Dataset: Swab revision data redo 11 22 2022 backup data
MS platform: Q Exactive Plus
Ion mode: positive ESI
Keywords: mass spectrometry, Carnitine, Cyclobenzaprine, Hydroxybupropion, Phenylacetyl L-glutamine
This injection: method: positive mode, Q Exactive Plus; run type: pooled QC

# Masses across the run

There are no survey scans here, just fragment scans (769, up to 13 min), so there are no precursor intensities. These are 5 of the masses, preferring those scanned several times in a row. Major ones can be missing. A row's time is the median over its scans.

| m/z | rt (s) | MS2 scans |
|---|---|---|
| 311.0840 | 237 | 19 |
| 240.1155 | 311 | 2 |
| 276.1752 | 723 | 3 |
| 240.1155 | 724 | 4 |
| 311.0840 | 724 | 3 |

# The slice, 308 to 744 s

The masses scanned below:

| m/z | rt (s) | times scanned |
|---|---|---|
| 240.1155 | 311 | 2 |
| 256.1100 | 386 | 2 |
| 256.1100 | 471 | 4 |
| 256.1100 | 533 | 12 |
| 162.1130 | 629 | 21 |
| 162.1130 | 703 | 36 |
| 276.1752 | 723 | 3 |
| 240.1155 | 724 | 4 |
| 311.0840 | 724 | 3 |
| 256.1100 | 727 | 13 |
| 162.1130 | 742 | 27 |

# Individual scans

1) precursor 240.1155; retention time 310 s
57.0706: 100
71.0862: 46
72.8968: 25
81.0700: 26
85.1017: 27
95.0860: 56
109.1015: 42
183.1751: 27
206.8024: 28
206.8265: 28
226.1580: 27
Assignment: Ion formula probably C13H19ClNO+.
Peak formulas, by exact mass: 109.1015 = C8H13+; 95.0860 = C7H11+; 85.1017 = C6H13+; 81.0700 = C6H9+; 71.0862 = C5H11+; 57.0706 = C4H9+

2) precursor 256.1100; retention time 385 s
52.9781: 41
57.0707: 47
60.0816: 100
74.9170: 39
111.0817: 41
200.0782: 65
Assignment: Ion formula probably C13H19ClNO2+. A better scan would help confirm this.
Peak formulas, by exact mass: 111.0817 = C7H11O+; 60.0816 = C3H10N+; 57.0707 = C4H9+; 52.9781 = H2ClO+

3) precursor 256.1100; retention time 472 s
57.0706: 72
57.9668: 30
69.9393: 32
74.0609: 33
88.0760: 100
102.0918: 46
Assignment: Likely formula C13H18ClNO2 ([M+H]+, ion C13H19ClNO2+). A better scan would help confirm this.
Peak formulas, by exact mass: 102.0918 = C5H12NO+; 88.0760 = C4H10NO+; 74.0609 = C3H8NO+; 57.0706 = C4H9+

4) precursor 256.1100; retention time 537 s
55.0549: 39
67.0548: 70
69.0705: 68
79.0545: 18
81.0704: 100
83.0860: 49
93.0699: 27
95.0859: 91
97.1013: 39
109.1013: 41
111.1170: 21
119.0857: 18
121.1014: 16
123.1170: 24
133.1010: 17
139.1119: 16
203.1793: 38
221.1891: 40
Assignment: Ion formula probably C13H19ClNO2+. This spectrum alone may not be enough to confirm it.
Peak formulas, by exact mass: 139.1119 = C9H15O+; 133.1010 = C10H13+; 123.1170 = C9H15+; 121.1014 = C9H13+; 119.0857 = C9H11+; 111.1170 = C8H15+; 109.1013 = C8H13+; 97.1013 = C7H13+; 95.0859 = C7H11+; 93.0699 = C7H9+; 83.0860 = C6H11+; 81.0704 = C6H9+; 79.0545 = C6H7+; 69.0705 = C5H9+; 67.0548 = C5H7+; 55.0549 = C4H7+

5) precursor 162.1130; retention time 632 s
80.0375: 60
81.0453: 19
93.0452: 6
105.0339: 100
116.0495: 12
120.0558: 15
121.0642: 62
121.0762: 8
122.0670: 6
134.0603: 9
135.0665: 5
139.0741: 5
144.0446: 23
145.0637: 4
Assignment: Ion formula probably C7H16NO3+. A better scan would help confirm this.

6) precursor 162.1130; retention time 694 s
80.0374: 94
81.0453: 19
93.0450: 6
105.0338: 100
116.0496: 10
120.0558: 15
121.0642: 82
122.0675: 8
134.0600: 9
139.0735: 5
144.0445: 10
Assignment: Ion formula probably C7H16NO3+. A better scan would help confirm this. Much of the strong signal is not assigned to this ion.

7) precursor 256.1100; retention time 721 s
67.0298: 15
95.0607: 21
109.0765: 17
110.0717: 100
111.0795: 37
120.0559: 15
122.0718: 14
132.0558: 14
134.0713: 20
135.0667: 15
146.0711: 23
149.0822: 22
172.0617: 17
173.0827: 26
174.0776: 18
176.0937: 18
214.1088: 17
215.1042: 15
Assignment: Ion formula probably C13H19ClNO2+. A better scan would help confirm this.

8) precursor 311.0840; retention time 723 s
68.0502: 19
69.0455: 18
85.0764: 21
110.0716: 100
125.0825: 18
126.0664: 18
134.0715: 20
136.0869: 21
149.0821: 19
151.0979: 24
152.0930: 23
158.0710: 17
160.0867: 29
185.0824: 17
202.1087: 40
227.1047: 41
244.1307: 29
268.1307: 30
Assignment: Fragments with one fitting formula: 158.0710 C9H8N3+, 85.0764 C4H9N2+, 69.0455 C3H5N2+, 68.0502 C4H6N+.

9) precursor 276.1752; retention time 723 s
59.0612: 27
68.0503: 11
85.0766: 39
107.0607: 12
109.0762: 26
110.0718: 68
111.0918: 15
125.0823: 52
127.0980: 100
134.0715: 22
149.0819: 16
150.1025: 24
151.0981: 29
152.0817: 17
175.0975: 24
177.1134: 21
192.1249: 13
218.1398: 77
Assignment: Reads as inorganic or metal-containing ion. A better scan would help confirm this.

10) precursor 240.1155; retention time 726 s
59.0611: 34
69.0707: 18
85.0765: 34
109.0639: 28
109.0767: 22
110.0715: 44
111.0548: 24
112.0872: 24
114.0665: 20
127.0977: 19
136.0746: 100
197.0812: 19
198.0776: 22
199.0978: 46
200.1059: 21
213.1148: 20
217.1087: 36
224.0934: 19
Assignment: Fragments with one fitting formula: 109.0767 C6H9N2+, 85.0765 C4H9N2+, 69.0707 C5H9+, 59.0611 C2H7N2+.

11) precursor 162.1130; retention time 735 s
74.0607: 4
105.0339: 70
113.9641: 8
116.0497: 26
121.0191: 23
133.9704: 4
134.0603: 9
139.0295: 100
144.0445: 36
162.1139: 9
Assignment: Composition C7H16NO3+; not identified further. A better scan would help confirm this.

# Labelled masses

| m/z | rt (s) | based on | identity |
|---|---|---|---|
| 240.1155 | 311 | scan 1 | tentatively C13H19ClNO+ |
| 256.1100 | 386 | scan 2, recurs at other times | tentatively C13H19ClNO2+ (perhaps background, or a peak's tail) |
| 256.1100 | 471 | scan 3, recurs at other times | probably C13H18ClNO2 [M+H]+ (perhaps background, or a peak's tail) |
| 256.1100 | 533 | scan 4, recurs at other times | tentatively C13H19ClNO2+ (perhaps background, or a peak's tail) |
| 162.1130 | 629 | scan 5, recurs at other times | tentatively C7H16NO3+ (perhaps background, or a peak's tail) |
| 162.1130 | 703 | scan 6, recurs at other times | tentatively C7H16NO3+ (the spectrum may be mixed) (perhaps background, or a peak's tail) |
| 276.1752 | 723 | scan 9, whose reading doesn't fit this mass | not assigned |
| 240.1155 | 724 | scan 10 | not assigned |
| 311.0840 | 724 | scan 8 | not assigned |
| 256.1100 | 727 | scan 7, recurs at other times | tentatively C13H19ClNO2+ (perhaps background, or a peak's tail) |
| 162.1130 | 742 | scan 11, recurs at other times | probably C7H16NO3+ (perhaps background, or a peak's tail) |